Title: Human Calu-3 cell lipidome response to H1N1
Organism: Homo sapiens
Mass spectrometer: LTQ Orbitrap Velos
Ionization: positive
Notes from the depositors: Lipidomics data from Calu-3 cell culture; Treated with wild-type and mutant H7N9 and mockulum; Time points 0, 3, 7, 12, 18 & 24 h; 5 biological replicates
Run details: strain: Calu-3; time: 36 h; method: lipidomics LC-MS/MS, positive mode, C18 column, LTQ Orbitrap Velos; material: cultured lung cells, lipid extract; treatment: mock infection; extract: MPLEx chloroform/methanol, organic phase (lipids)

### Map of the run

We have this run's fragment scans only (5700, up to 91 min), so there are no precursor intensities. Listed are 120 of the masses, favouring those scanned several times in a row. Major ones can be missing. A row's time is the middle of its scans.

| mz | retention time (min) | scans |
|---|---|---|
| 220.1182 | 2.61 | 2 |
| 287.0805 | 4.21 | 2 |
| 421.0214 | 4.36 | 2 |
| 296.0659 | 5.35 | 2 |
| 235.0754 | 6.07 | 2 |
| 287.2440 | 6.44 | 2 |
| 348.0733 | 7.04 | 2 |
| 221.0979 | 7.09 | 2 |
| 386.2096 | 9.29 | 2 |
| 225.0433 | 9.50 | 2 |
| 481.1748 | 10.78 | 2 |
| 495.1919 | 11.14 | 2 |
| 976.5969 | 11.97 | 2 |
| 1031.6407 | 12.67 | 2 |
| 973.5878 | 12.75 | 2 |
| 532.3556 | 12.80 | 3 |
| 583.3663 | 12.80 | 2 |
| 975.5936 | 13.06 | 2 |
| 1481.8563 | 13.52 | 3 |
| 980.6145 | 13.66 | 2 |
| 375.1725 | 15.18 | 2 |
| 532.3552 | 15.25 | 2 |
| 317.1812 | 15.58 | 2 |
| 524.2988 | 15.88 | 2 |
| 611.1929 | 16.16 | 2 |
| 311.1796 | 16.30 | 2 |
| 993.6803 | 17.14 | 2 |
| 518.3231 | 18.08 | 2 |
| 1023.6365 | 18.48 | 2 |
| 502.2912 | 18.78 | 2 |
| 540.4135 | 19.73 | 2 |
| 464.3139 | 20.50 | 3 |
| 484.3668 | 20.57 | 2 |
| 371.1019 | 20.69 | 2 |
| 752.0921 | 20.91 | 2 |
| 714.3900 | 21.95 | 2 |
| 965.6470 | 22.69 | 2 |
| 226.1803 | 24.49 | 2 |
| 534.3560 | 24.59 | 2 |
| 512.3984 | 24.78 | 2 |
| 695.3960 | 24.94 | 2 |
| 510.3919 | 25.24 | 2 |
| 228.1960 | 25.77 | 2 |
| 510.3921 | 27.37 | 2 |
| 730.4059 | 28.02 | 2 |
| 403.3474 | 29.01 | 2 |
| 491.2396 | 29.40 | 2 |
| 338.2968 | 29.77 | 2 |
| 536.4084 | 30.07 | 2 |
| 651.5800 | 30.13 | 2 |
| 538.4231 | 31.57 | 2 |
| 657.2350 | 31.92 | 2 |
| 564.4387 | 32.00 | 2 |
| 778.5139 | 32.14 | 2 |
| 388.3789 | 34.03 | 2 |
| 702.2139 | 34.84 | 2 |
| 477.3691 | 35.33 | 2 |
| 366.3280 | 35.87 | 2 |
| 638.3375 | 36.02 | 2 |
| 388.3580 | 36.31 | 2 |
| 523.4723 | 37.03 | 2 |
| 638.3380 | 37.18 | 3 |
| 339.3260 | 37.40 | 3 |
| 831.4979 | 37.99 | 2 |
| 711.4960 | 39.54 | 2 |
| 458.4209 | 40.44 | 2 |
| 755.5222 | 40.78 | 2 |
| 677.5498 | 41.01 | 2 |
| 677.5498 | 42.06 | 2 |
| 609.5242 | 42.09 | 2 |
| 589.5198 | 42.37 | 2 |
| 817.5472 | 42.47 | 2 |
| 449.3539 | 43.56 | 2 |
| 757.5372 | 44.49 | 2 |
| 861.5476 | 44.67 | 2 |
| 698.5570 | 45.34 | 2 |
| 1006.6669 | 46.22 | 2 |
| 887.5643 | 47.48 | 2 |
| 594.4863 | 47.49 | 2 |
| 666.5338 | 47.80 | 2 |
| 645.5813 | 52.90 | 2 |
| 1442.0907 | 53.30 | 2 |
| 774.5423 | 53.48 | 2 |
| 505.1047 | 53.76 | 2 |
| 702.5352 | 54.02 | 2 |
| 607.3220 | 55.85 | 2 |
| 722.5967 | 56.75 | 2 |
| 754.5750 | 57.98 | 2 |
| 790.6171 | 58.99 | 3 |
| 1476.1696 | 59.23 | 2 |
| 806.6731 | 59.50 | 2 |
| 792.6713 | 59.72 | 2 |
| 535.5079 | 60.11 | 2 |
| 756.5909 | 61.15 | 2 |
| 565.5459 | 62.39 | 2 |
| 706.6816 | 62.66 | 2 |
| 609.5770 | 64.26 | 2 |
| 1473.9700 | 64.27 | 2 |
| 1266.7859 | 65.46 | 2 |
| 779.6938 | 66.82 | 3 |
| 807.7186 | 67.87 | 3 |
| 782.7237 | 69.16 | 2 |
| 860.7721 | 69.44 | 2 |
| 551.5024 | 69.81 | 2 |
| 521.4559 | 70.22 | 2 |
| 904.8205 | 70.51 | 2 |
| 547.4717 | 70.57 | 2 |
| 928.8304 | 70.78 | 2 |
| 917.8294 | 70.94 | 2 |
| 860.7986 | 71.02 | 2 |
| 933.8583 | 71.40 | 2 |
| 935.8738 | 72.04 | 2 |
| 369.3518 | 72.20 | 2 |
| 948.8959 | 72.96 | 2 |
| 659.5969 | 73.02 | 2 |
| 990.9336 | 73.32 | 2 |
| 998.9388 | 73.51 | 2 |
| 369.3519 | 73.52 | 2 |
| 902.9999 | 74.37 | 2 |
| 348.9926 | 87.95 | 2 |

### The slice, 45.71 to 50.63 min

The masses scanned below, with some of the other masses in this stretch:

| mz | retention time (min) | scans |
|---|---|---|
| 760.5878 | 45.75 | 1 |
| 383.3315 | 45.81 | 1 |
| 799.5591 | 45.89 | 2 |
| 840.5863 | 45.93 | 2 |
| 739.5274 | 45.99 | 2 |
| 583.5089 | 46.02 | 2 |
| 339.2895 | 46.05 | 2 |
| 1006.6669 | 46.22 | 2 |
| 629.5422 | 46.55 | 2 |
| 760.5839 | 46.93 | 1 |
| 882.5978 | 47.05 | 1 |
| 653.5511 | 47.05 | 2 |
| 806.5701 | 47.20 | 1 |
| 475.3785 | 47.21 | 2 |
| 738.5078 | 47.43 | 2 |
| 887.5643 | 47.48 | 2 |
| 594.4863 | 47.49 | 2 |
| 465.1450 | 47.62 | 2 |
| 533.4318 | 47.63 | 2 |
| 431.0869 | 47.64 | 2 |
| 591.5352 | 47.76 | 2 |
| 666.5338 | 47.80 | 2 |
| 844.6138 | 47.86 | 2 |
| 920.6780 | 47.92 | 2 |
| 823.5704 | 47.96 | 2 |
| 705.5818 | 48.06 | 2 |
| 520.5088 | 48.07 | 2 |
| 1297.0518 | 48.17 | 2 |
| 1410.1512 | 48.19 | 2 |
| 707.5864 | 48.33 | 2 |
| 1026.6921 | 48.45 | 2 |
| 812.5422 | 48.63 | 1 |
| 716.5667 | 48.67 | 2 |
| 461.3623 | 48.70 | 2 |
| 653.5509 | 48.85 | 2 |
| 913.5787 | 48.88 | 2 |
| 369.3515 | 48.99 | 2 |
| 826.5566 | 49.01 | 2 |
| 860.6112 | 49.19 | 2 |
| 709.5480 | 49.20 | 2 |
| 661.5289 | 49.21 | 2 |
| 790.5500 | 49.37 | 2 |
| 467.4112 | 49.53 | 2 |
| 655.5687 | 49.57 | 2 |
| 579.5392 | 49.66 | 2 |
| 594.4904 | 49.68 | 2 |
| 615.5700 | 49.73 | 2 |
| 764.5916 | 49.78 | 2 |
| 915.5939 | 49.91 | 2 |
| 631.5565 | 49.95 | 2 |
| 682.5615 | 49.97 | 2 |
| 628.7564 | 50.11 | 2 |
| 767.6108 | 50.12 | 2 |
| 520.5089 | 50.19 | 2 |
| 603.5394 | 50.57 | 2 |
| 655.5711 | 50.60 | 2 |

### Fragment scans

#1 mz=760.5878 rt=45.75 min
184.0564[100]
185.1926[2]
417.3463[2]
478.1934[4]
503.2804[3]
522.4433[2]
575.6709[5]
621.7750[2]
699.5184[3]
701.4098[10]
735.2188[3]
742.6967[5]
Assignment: Tentative composition C42H83NO8P+. A better scan would help confirm this.

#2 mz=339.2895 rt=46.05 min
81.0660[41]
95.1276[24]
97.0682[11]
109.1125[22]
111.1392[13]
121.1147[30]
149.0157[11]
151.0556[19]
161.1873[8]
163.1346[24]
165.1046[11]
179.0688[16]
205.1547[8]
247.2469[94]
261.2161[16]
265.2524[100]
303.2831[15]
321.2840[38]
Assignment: C21H39O3+; most likely C21H38O3 as [M+H]+. No structure assigned.

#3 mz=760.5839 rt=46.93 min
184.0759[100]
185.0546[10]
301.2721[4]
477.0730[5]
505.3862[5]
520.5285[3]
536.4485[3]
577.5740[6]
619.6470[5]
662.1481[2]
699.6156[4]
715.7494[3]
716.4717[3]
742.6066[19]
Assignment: Lipid PC 34:1 (C42H82NO8P, [M+H]+); chains and positions are not fixed.
Fragment ions:
  184.0759: C12H10NO+

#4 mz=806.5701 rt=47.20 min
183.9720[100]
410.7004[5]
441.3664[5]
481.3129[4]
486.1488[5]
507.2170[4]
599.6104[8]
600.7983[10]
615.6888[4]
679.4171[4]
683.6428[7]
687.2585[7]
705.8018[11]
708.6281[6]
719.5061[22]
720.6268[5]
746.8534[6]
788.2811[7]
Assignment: Tentative composition C46H81NO8P+. A better scan would help confirm this. Some main peaks are unassigned, so the spectrum may be mixed.

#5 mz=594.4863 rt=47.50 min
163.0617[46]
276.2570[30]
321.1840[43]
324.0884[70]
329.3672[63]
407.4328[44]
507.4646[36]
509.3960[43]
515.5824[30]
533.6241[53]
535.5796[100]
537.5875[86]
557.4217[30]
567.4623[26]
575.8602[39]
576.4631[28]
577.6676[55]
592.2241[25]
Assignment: Ion formula C32H69NO6P+; adduct and structure open. A better scan would help confirm this.

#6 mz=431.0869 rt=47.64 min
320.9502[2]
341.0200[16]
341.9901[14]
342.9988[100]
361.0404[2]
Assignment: Likely inorganic or metal-containing ion. A better scan would help confirm this.

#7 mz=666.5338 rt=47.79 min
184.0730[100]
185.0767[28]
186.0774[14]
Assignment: Tentative composition C36H75NO7P+. The selected precursor is its M+2 isotope peak.

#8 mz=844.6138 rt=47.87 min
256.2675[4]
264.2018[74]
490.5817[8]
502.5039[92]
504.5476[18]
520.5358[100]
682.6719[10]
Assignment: Ion formula C46H86NO12+; adduct and structure open. A better scan would help confirm this.

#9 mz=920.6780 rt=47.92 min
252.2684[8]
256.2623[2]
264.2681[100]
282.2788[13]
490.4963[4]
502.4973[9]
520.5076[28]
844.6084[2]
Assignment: C48H94N3O13+; most likely C48H90N2O13 as [M+NH4]+. No structure assigned.
Fragment ions:
  252.2684: C17H34N+
  264.2681: C18H34N+
  282.2788: C18H36NO+
  502.4973: C34H64NO+
  520.5076: C34H66NO2+
Structure candidates for C48H90N2O13 [M+NH4]+, most likely first:
  CCCCCCCCCCCCCC=CC(O)C(COC1OC(CO)C(OC2OC(CO)C(O)C(O)C2NC(C)=O)C(O)C1O)NC(=O)CCCCCCCCCCCCCCC (in silico) (0.09)
  CCCCCCCCCCCCCC=CC(O)C(COC1OC(CO)C(OC2OC(CO)C(O)C(O)C2O)C(O)C1NC(C)=O)NC(=O)CCCCCCCCCCCCCCC (0.03)
  other (0.88)

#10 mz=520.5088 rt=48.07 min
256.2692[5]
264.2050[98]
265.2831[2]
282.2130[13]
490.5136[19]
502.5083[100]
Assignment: Tentative composition C34H66NO2+. A better scan would help confirm this. Some main peaks are unassigned, so the spectrum may be mixed.

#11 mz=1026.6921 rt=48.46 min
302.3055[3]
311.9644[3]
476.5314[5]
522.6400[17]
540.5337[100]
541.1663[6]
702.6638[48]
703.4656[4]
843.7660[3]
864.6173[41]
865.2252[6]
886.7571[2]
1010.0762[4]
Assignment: Tentative composition C52H100NO18+. Some main peaks are unassigned, so the spectrum may be mixed.

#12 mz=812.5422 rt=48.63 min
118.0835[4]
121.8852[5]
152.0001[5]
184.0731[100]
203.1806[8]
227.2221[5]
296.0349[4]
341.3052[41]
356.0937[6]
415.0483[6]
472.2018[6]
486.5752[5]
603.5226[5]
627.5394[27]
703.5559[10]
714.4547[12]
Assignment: C44H79NO10P+; most likely C44H78NO10P as [M+H]+. No structure assigned. Likely class: Glycerophospholipids.
Fragment ions:
  184.0731: C5H15NO4P+
  341.3052: C21H41O3+

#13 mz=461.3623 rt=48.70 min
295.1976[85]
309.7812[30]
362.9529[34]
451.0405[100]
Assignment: Tentative composition C29H49O4+.

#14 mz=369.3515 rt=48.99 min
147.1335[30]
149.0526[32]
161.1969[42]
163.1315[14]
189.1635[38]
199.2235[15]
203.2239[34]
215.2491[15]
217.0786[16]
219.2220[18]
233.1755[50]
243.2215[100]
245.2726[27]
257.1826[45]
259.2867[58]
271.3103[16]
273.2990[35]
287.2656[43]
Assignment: Ion formula C27H45+; adduct and structure open. A better scan would help confirm this. Some main peaks are unassigned, so the spectrum may be mixed.

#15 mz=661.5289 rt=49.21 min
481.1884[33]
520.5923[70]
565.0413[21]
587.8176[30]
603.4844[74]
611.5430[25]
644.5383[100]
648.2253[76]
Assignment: Ion formula C36H74N2O6P+; adduct and structure open. A better scan would help confirm this.

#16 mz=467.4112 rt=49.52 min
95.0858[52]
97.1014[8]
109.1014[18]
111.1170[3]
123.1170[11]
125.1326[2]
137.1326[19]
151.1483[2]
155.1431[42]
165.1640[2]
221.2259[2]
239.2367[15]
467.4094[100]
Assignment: Tentative composition C29H55O4+.
Fragment ions:
  95.0858: C7H11+
  97.1014: C7H13+
  109.1014: C8H13+
  111.1170: C8H15+
  123.1170: C9H15+
  137.1326: C10H17+
  155.1431: C10H19O+
  221.2259: C16H29+
  239.2367: C16H31O+
  467.4094: C29H55O4+ precursor

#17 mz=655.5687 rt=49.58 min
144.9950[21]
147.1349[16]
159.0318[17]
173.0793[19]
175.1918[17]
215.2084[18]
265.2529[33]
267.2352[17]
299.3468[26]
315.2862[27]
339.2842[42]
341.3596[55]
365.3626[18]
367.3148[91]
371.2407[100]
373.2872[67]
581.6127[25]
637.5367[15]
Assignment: Tentative composition C43H75O4+. A better scan would help confirm this.

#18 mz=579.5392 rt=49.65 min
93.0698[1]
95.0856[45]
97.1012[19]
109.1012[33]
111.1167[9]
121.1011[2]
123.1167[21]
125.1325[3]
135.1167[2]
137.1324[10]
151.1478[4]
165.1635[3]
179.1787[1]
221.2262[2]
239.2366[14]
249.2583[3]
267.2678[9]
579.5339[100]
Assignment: Fragments with one fitting formula: 165.1635 C12H21+, 151.1478 C11H19+, 137.1324 C10H17+, 135.1167 C10H15+, 125.1325 C9H17+, 123.1167 C9H15+, 111.1167 C8H15+, 109.1012 C8H13+, 97.1012 C7H13+, 95.0856 C7H11+. No formula scored well. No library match.

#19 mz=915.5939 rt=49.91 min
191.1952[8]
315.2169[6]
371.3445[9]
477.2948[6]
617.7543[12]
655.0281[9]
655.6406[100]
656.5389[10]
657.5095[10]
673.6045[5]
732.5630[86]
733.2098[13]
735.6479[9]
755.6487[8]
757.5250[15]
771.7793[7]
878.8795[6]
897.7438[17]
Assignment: C49H88O13P+; most likely C49H87O13P as [M+H]+. No structure assigned. Likely class: Glycerophospholipids. A better scan would help confirm this.
Fragment ions:
  315.2169: C17H31O5+
  655.6406: C45H83O2+
  656.5389: C42H72O5+•
  735.6479: C46H87O6+ (loss of C3HO7P)
  757.5250: C38H78O12P+ (loss of C11H10O)

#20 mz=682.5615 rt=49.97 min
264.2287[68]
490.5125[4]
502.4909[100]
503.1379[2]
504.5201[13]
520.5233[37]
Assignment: Ion formula C40H76NO7+; adduct and structure open. A better scan would help confirm this.

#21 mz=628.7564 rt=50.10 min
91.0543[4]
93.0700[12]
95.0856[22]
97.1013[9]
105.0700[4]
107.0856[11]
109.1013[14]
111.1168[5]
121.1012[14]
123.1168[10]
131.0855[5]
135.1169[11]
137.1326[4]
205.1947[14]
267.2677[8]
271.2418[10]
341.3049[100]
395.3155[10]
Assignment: Fragments with one fitting formula: 135.1169 C10H15+, 123.1168 C9H15+, 121.1012 C9H13+, 111.1168 C8H15+, 109.1013 C8H13+, 107.0856 C8H11+, 97.1013 C7H13+, 95.0856 C7H11+, 93.0700 C7H9+. No formula scored well. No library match.

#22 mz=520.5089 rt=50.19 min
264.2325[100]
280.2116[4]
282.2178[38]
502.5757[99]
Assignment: Tentative composition C34H66NO2+. Some main peaks are unassigned, so the spectrum may be mixed.

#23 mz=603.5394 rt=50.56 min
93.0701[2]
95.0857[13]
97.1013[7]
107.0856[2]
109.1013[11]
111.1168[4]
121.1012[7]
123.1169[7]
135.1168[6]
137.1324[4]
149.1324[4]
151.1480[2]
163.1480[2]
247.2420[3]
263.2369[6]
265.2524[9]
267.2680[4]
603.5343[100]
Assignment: Fragments with one fitting formula: 163.1480 C12H19+, 151.1480 C11H19+, 149.1324 C11H17+, 137.1324 C10H17+, 135.1168 C10H15+, 123.1169 C9H15+, 121.1012 C9H13+, 111.1168 C8H15+, 109.1013 C8H13+, 107.0856 C8H11+, 97.1013 C7H13+, 95.0857 C7H11+, 93.0701 C7H9+. Formula candidates: C36H75O4S+, score 0.11. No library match.

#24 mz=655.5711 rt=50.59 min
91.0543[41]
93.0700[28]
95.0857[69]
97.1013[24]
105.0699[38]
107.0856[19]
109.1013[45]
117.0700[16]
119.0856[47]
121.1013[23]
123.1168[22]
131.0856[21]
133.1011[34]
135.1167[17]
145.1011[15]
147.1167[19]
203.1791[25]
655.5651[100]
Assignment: Fragments with one fitting formula: 147.1167 C11H15+, 145.1011 C11H13+, 135.1167 C10H15+, 133.1011 C10H13+, 131.0856 C10H11+, 123.1168 C9H15+, 121.1013 C9H13+, 119.0856 C9H11+, 117.0700 C9H9+, 109.1013 C8H13+, 107.0856 C8H11+, 105.0699 C8H9+, 97.1013 C7H13+, 95.0857 C7H11+, 93.0700 C7H9+, 91.0543 C7H7+. No formula scored well. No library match.

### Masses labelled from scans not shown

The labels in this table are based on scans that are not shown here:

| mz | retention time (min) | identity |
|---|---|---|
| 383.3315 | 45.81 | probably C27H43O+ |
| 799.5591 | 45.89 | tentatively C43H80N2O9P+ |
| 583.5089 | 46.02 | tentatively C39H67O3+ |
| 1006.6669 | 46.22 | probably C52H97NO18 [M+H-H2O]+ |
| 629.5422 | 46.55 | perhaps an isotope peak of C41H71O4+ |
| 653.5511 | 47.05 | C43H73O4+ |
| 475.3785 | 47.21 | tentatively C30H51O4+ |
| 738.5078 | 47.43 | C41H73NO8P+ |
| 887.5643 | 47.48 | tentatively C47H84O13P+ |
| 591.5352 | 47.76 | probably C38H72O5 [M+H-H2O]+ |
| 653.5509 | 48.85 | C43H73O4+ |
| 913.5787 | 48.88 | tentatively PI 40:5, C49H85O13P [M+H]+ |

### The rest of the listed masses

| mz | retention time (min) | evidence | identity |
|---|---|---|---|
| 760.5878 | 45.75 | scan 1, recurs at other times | tentatively C42H83NO8P+ (perhaps background, or a peak's tail) |
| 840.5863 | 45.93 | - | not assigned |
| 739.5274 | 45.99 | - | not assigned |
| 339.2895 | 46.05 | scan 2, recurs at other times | probably C21H38O3 [M+H]+ (perhaps background, or a peak's tail) |
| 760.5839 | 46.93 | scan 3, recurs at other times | PC 34:1, C42H82NO8P [M+H]+ (perhaps background, or a peak's tail) |
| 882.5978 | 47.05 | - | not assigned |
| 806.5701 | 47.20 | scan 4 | tentatively C46H81NO8P+ (the spectrum may be mixed) |
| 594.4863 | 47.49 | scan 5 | probably C32H69NO6P+ |
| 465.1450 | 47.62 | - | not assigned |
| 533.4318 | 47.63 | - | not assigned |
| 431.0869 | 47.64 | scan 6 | probably an inorganic or metal-containing ion |
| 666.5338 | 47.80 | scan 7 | perhaps an isotope peak of C36H75NO7P+ |
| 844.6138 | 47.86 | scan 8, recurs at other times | probably C46H86NO12+ (perhaps background, or a peak's tail) |
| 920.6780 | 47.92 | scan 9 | probably C48H90N2O13 [M+NH4]+ |
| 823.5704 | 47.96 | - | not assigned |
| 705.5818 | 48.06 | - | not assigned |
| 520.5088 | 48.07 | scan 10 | tentatively C34H66NO2+ (the spectrum may be mixed) |
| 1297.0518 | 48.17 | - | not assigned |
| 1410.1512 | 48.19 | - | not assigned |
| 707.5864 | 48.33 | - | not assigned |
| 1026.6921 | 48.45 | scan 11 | tentatively C52H100NO18+ (the spectrum may be mixed) |
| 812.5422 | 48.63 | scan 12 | probably C44H78NO10P [M+H]+ |
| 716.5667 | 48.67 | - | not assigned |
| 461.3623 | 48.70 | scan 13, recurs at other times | tentatively C29H49O4+ (perhaps background, or a peak's tail) |
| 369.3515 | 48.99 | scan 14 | probably C27H45+ (the spectrum may be mixed) |
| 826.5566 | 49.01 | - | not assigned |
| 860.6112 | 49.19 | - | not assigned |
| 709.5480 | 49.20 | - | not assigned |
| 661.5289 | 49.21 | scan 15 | probably C36H74N2O6P+ |
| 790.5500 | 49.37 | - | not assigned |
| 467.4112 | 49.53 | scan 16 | tentatively C29H55O4+ |
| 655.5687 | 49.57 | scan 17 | tentatively C43H75O4+ |
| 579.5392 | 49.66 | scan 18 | not assigned |
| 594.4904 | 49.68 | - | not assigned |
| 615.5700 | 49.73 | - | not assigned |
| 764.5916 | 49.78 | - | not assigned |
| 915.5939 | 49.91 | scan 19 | probably C49H87O13P [M+H]+ |
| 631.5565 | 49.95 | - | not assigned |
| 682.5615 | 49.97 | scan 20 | probably C40H76NO7+ |
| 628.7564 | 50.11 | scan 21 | not assigned |
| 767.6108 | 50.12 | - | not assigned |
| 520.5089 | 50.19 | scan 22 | tentatively C34H66NO2+ (the spectrum may be mixed) |
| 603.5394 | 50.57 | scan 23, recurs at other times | not assigned (perhaps background, or a peak's tail) |
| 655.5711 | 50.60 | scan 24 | not assigned |